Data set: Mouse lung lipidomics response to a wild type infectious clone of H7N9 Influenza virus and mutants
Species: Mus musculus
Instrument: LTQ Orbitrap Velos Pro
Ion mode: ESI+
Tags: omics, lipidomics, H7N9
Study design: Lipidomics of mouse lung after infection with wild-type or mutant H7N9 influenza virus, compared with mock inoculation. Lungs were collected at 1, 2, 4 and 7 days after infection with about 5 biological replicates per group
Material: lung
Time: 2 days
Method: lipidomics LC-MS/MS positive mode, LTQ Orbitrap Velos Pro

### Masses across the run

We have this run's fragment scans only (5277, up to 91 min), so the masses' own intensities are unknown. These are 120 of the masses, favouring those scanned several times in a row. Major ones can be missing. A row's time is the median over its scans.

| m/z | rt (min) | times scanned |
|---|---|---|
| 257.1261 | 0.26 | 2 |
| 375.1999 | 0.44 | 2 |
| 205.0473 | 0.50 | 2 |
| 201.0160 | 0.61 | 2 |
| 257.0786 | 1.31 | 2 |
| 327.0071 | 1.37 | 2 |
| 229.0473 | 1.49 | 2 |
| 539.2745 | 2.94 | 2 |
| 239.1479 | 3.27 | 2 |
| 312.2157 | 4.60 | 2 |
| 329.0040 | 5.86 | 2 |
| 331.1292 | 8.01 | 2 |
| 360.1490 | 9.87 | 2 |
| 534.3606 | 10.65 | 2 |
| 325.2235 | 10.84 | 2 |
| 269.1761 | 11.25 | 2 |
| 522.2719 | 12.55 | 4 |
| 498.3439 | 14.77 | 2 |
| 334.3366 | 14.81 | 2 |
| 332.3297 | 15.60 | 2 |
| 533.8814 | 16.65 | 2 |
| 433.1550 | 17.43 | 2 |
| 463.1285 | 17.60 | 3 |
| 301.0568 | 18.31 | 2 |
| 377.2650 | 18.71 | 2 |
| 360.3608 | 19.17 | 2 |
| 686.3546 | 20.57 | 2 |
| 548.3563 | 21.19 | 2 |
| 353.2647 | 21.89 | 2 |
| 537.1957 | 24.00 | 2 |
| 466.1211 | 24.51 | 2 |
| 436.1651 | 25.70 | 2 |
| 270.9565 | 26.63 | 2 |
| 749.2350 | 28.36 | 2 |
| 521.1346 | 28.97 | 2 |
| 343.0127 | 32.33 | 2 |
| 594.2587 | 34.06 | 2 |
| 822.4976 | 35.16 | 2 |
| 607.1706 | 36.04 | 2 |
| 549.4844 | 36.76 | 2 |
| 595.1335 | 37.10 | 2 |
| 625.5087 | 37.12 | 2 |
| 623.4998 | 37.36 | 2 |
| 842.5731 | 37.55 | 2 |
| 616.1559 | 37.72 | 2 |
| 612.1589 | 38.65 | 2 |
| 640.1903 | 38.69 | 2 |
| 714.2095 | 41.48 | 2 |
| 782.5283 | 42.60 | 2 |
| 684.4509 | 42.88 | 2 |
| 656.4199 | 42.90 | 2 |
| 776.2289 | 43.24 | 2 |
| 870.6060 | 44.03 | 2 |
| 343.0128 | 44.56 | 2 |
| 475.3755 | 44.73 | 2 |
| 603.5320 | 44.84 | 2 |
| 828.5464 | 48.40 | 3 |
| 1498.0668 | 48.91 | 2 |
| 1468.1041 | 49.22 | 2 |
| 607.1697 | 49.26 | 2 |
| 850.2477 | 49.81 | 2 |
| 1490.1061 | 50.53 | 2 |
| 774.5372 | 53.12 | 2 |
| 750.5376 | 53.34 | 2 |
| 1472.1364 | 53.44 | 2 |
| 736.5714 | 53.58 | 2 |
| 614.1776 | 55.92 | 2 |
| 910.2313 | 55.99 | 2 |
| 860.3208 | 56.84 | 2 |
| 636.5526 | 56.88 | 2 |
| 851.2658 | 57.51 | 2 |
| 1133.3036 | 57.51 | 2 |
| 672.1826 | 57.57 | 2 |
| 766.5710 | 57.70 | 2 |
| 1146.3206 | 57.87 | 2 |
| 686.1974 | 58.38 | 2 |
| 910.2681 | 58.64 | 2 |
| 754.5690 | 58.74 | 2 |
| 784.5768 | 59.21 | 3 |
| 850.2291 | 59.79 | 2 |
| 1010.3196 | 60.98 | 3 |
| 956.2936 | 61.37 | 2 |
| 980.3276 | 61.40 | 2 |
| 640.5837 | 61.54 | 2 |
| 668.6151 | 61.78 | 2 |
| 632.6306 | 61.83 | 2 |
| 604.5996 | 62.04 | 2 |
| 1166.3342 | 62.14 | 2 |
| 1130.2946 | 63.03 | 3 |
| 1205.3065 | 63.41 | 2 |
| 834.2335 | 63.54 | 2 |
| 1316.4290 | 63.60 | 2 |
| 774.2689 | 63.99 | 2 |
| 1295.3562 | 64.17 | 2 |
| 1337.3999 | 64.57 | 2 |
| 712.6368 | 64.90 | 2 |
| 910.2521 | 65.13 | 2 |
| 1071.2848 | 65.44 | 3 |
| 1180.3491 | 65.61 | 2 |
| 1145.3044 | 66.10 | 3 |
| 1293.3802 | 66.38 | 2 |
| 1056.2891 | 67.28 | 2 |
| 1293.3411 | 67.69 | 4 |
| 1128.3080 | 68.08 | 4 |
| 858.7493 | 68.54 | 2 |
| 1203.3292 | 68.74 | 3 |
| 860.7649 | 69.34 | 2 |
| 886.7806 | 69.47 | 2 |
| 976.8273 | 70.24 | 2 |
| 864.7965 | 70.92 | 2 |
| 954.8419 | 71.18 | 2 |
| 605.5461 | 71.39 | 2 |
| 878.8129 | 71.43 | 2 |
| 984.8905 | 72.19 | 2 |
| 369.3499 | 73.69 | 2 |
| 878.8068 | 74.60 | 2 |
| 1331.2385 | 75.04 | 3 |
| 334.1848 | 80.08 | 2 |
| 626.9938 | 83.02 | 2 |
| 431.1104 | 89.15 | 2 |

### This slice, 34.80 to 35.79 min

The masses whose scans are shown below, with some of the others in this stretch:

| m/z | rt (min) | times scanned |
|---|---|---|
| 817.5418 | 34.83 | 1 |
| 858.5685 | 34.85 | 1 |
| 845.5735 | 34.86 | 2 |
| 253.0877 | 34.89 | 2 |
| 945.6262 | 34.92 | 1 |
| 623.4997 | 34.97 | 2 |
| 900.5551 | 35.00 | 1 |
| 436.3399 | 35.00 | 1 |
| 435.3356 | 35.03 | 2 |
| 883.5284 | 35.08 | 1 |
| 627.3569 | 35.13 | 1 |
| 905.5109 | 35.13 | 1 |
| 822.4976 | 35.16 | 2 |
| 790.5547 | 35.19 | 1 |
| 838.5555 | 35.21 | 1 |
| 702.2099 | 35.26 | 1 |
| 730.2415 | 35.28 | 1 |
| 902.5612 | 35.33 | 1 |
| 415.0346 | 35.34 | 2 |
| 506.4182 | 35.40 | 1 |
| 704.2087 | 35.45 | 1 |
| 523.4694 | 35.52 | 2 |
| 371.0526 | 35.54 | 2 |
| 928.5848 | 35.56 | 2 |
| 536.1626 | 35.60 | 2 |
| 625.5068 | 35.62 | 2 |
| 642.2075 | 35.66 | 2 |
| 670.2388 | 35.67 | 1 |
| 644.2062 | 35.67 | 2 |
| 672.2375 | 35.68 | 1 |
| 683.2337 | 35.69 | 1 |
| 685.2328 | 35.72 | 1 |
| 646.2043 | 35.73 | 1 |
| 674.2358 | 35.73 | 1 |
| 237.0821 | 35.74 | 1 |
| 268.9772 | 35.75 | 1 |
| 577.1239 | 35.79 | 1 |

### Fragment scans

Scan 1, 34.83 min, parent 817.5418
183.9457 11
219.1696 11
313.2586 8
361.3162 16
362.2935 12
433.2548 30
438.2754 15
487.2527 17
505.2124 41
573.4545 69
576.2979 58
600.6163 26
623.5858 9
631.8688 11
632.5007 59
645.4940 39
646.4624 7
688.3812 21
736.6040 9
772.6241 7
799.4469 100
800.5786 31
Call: Tentative composition C48H73N4O7+. This ion alone may not settle the call.

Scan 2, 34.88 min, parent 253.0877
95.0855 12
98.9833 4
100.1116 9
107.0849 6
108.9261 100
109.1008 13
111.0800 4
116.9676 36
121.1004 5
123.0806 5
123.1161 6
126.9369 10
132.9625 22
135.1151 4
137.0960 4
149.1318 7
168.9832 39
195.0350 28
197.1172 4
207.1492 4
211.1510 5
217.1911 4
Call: Low-mass fragments fit 149.1318 C11H17+, 123.1161 C9H15+, 109.1008 C8H13+, 107.0849 C8H11+, 95.0855 C7H11+.

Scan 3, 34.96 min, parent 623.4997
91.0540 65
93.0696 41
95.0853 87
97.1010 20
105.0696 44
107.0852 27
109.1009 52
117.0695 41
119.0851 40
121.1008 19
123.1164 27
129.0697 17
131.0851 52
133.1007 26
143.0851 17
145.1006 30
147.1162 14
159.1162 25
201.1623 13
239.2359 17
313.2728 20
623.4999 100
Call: C41H67O4+; most likely C41H68O5 as [M+H-H2O]+. No structure assigned. Likely class: Glycerolipids.
Annotated peaks:
- 91.0540 C7H7+
- 93.0696 C7H9+
- 95.0853 C7H11+
- 97.1010 C7H13+
- 105.0696 C8H9+
- 107.0852 C8H11+
- 109.1009 C8H13+
- 117.0695 C9H9+
- 119.0851 C9H11+
- 121.1008 C9H13+
- 123.1164 C9H15+
- 129.0697 C10H9+
- 131.0851 C10H11+
- 133.1007 C10H13+
- 143.0851 C11H11+
- 145.1006 C11H13+
- 147.1162 C11H15+
- 159.1162 C12H15+
- 201.1623 C15H21+
- 239.2359 C16H31O+
- 313.2728 C19H37O3+
- 623.4999 C41H67O4+ precursor

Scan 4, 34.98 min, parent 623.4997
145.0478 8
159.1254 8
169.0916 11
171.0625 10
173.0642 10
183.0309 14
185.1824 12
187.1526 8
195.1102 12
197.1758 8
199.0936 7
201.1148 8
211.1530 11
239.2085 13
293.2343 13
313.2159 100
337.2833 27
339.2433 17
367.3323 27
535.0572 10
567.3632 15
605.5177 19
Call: Ion formula C41H67O4+; adduct and structure open. A better scan would help confirm this. Much of the strong signal is not assigned to this ion.

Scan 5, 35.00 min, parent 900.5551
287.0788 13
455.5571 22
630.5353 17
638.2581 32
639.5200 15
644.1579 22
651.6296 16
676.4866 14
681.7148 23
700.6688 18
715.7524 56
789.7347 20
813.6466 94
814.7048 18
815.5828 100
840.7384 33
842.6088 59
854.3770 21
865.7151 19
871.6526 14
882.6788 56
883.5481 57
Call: Tentative composition C47H83NO13P+. This ion alone may not settle the call. Much of the strong signal is not assigned to this ion.

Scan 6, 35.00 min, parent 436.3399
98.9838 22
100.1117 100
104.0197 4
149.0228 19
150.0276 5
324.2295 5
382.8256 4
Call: Tentative formulas, best first: C26H46NO4+ 0.36. Low-mass fragments fit 100.1117 C6H14N+.

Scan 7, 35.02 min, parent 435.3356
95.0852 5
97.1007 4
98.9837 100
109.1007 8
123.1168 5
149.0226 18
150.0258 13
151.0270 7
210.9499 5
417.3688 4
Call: Low-mass fragments fit 109.1007 C8H13+, 95.0852 C7H11+.

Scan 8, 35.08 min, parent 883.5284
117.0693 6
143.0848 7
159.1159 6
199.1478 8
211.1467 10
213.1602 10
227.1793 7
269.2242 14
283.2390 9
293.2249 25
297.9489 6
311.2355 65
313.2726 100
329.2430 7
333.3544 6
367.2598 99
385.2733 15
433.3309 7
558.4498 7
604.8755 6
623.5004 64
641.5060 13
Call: Lipid PI 38:6 (C47H79O13P, [M+H]+); chains and positions are not fixed.
Annotated peaks:
- 117.0693 C9H9+
- 143.0848 C11H11+
- 159.1159 C12H15+
- 199.1478 C15H19+
- 211.1467 C16H19+
- 227.1793 C17H23+
- 269.2242 C20H29+
- 293.2249 C22H29+
- 311.2355 C22H31O+
- 313.2726 C19H37O3+
- 385.2733 C25H37O3+
- 433.3309 C27H45O4+

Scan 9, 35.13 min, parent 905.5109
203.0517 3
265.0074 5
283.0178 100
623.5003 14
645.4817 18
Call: Appears at about the same time as scan 8, and the two masses fit one molecule, C47H79O13P, as [M+H]+ there and [M+Na]+ here. Lipid PI 38:6 (C47H79O13P, [M+Na]+); chains and positions are not fixed.
Annotated peaks:
- 265.0074 C6H11NaO8P+
- 283.0178 C6H13NaO9P+

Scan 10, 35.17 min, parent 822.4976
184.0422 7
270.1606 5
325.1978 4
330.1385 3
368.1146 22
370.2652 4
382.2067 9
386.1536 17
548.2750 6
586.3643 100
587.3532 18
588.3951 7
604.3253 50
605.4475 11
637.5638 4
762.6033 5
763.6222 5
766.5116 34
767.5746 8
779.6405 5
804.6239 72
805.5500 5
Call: C48H69N3NaO7+; most likely C48H69N3O7 as [M+Na]+. No structure assigned. A better scan would help confirm this.
Annotated peaks:
- 325.1978 C16H30NaO5+
- 386.1536 C28H20NO+
Possible structures for C48H69N3O7 [M+Na]+ (probability):
- CC(C)(C)c1cc(Cn2c(=O)n(Cc3cc(C(C)(C)C)c(O)c(C(C)(C)C)c3)c(=O)n(Cc3cc(C(C)(C)C)c(O)c(C(C)(C)CO)c3)c2=O)cc(C(C)(C)C)c1O (in silico) (0.05)
- CC(C)(C)c1cc(Cn2c(=O)n(Cc3cc(C(C)(C)C)c(O)c(C(C)(C)C)c3)c(=O)n(C(O)c3cc(C(C)(C)C)c(O)c(C(C)(C)C)c3)c2=O)cc(C(C)(C)C)c1O (in silico) (0.03)
- CC(C)(C)c1cc(Cn2c(=O)n(Cc3cc(C(C)(C)C)c(O)c(C(C)(C)C)c3)c(=O)n(Cc3cc(C(C)(C)C)c(O)c(C(C)(C)C)c3O)c2=O)cc(C(C)(C)C)c1O (in silico) (0.03)
- none of these (0.89)

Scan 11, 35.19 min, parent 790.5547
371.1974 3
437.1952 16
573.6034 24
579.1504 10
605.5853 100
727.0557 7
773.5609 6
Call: Tentative composition C42H81NO10P+.
Annotated peaks:
- 605.5853 C40H77O3+

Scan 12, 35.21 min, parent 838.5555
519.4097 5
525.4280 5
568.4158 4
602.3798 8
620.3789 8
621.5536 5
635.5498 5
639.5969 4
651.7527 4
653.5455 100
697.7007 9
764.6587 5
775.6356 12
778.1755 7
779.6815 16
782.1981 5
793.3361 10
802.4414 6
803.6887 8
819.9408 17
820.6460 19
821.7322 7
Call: Lipid: PS 40:5 (C46H80NO10P, [M+H]+). Only the total of carbons and double bonds is known.
Annotated peaks:
- 602.3798 C31H57NO8P+
- 635.5498 C40H76O3P+

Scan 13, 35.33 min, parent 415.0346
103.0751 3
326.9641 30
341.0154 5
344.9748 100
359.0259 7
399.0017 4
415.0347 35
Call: Likely inorganic or metal-containing ion.

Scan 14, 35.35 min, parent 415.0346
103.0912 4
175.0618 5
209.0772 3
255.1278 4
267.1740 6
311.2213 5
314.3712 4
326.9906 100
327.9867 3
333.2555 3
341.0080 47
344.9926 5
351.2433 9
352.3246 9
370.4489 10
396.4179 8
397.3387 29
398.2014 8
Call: Likely inorganic or metal-containing ion. A better scan would help confirm this.

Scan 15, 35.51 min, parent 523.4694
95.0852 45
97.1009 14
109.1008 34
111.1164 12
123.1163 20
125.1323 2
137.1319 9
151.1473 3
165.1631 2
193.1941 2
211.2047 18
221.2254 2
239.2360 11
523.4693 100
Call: Tentative composition C33H63O4+.
Annotated peaks:
- 95.0852 C7H11+
- 97.1009 C7H13+
- 109.1008 C8H13+
- 111.1164 C8H15+
- 123.1163 C9H15+
- 125.1323 C9H17+
- 137.1319 C10H17+
- 151.1473 C11H19+
- 193.1941 C14H25+
- 211.2047 C14H27O+
- 239.2360 C16H31O+
- 523.4693 C33H63O4+ precursor

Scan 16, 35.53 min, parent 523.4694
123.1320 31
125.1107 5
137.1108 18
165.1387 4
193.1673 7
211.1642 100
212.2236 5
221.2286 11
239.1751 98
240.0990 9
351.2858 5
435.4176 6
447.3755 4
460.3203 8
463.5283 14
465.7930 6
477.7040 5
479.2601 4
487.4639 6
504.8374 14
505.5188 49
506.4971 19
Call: Ion formula C33H63O4+; adduct and structure open. A better scan would help confirm this. Much of the strong signal is not assigned to this ion.

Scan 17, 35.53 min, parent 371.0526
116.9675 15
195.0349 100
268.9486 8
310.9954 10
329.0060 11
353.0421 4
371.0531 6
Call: Likely metal adduct ion.

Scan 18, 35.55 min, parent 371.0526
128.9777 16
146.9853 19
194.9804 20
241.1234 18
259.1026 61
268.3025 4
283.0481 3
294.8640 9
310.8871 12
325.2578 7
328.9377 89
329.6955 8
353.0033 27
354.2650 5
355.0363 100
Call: Likely metal adduct ion. A better scan would help confirm this.

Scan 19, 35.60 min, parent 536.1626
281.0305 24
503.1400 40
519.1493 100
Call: Likely siloxane background ion. A better scan would help confirm this.

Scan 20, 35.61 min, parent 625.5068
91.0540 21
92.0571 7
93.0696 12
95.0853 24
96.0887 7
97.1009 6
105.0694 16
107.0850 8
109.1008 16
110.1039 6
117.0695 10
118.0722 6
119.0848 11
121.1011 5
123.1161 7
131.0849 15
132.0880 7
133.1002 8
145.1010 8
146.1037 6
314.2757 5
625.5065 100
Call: Low-mass fragments fit 145.1010 C11H13+, 133.1002 C10H13+, 131.0849 C10H11+, 123.1161 C9H15+, 121.1011 C9H13+, 119.0848 C9H11+, 117.0695 C9H9+, 109.1008 C8H13+, 107.0850 C8H11+, 105.0694 C8H9+, 97.1009 C7H13+, 95.0853 C7H11+, 93.0696 C7H9+, 91.0540 C7H7+. Commonly read as 91.0540 (benzyl or tropylium), though other structures fit.

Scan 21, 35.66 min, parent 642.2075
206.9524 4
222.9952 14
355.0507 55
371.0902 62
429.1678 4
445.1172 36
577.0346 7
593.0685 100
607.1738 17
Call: Likely siloxane background ion. A better scan would help confirm this.

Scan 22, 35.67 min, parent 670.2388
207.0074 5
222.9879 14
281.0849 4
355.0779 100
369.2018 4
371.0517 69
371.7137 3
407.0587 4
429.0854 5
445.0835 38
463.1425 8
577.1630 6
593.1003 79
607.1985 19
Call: Likely siloxane background ion. A better scan would help confirm this.

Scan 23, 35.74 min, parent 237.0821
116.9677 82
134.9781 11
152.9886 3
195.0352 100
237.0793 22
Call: Likely inorganic or metal-containing ion.

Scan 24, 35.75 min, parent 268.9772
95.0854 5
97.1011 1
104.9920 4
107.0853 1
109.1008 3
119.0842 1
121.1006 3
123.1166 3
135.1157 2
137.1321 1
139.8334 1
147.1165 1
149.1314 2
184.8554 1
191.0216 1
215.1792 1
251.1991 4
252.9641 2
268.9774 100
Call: Not annotated.

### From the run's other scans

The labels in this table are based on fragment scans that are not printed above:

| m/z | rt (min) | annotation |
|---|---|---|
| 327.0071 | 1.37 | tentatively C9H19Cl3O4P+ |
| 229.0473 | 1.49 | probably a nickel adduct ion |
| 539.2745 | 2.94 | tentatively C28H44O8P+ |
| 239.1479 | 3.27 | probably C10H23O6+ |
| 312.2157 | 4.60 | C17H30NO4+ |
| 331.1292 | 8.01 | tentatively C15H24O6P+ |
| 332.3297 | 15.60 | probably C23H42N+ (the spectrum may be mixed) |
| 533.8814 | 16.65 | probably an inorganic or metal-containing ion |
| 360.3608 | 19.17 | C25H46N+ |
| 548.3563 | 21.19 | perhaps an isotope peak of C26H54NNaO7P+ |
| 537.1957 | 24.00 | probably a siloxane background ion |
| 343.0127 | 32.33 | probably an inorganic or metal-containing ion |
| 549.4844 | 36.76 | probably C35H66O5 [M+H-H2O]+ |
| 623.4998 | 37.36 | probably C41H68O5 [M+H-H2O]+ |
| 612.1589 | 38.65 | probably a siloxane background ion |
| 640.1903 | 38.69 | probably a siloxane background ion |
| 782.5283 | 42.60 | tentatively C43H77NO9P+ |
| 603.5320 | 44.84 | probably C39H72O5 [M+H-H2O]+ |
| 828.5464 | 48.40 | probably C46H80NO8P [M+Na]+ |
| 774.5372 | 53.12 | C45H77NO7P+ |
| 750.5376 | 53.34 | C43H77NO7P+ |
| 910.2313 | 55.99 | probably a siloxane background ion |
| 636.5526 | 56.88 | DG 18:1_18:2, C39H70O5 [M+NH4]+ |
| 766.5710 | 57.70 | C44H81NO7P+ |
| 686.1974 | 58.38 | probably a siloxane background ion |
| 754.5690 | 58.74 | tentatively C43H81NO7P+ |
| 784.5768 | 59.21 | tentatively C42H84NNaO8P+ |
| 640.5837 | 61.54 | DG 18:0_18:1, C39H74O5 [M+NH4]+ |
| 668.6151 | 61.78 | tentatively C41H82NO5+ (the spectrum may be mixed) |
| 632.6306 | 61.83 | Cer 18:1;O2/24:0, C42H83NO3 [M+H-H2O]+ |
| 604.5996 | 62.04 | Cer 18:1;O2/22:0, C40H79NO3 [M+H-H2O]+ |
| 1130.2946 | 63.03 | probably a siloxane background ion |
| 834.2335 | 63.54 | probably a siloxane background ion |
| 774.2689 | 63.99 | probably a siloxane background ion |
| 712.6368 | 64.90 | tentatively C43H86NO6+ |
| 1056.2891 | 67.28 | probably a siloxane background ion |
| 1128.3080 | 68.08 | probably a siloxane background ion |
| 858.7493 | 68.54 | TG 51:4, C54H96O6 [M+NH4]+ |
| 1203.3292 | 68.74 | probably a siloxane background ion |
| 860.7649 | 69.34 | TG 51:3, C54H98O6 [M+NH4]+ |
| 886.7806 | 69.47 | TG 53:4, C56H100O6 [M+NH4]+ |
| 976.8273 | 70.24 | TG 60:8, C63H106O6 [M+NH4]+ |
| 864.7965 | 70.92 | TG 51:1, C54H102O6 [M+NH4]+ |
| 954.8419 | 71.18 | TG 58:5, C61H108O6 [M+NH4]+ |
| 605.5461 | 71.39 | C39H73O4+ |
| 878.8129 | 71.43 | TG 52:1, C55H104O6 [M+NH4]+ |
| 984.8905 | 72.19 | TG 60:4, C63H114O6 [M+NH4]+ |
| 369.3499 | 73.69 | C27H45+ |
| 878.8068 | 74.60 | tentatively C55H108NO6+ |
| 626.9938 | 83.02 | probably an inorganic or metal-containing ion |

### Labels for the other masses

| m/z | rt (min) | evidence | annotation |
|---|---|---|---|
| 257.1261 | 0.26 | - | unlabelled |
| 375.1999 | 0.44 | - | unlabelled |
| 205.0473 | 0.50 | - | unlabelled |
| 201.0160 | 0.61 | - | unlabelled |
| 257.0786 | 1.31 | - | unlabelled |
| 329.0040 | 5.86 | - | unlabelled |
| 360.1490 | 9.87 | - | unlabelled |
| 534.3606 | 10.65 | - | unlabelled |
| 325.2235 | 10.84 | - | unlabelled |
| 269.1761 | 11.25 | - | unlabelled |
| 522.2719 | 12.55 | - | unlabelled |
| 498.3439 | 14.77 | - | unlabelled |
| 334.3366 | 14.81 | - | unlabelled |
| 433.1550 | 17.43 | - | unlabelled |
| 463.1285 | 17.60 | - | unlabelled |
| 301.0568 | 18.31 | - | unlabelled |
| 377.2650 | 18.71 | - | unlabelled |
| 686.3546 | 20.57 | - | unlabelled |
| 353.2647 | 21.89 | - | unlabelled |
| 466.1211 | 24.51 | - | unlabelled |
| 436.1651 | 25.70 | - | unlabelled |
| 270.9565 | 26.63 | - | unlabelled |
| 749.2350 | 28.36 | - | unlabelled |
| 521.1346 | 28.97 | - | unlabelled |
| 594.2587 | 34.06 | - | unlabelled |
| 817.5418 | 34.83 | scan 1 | tentatively C48H73N4O7+ |
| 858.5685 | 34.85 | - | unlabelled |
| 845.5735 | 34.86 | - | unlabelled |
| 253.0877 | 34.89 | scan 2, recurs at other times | unlabelled (perhaps background, or a peak's tail) |
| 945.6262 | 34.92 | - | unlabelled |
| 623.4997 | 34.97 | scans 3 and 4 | probably C41H68O5 [M+H-H2O]+ |
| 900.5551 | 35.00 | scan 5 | tentatively C47H83NO13P+ (the spectrum may be mixed) |
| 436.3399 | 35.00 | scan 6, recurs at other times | unlabelled (perhaps background, or a peak's tail) |
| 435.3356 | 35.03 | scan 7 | unlabelled |
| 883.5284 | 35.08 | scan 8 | PI 38:6, C47H79O13P [M+H]+ |
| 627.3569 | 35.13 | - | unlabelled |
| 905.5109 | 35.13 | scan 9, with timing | probably [M+Na]+ of the molecule that gives 883.5284 (PI 38:6) |
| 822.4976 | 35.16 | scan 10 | probably C48H69N3O7 [M+Na]+ |
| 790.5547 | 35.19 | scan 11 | tentatively C42H81NO10P+ |
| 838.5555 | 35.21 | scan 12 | PS 40:5, C46H80NO10P [M+H]+ |
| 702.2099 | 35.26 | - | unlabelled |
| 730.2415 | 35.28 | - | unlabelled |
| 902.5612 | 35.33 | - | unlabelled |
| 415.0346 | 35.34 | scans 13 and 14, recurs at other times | probably an inorganic or metal-containing ion (perhaps background, or a peak's tail) |
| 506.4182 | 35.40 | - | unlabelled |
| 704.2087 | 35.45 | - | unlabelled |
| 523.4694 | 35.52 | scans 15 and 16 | tentatively C33H63O4+ |
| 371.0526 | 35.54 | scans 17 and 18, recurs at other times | probably a metal adduct ion (perhaps background, or a peak's tail) |
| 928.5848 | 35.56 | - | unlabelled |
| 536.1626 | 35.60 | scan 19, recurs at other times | probably a siloxane background ion (perhaps background, or a peak's tail) |
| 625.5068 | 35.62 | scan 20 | unlabelled |
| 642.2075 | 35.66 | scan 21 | probably a siloxane background ion |
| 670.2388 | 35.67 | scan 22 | probably a siloxane background ion |
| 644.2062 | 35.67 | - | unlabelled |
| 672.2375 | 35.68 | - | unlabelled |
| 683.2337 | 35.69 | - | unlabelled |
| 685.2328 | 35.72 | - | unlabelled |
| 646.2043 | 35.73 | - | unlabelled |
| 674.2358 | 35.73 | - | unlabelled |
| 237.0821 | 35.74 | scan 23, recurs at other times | probably an inorganic or metal-containing ion (perhaps background, or a peak's tail) |
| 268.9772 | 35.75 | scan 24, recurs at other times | unlabelled (perhaps background, or a peak's tail) |
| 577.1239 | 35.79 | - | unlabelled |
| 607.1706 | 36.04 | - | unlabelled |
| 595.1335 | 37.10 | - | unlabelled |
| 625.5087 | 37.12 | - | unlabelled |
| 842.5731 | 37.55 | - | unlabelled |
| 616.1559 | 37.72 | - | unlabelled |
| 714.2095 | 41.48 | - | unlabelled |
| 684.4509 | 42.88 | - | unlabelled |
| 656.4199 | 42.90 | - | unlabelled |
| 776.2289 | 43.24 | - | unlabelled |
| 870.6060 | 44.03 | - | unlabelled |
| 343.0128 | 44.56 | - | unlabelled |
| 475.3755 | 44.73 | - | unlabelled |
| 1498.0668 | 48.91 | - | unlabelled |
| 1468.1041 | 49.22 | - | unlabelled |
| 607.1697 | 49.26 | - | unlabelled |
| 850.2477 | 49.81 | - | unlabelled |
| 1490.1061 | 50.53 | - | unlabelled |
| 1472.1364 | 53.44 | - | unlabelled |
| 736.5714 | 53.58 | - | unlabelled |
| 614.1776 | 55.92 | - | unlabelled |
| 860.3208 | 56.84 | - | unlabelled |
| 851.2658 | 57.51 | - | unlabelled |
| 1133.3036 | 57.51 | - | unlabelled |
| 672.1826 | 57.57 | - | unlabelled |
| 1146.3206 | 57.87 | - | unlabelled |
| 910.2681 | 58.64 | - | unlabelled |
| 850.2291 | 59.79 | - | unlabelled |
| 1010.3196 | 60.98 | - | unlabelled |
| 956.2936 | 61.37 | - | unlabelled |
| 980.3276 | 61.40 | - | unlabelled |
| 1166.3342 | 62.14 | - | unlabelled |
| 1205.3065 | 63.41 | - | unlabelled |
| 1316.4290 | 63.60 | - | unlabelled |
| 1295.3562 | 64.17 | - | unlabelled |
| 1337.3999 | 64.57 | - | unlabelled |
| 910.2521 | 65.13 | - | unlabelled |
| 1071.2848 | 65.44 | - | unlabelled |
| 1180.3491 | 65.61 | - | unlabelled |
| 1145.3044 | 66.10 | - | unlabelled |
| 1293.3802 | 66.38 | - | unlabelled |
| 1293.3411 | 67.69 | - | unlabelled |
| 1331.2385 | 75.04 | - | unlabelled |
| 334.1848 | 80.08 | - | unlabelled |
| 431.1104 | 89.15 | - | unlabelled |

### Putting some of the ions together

- At 35.08 min, 2 masses probably come from one molecule, PI 38:6 (C47H79O13P): 883.5284 [M+H]+ and 905.5109 [M+Na]+.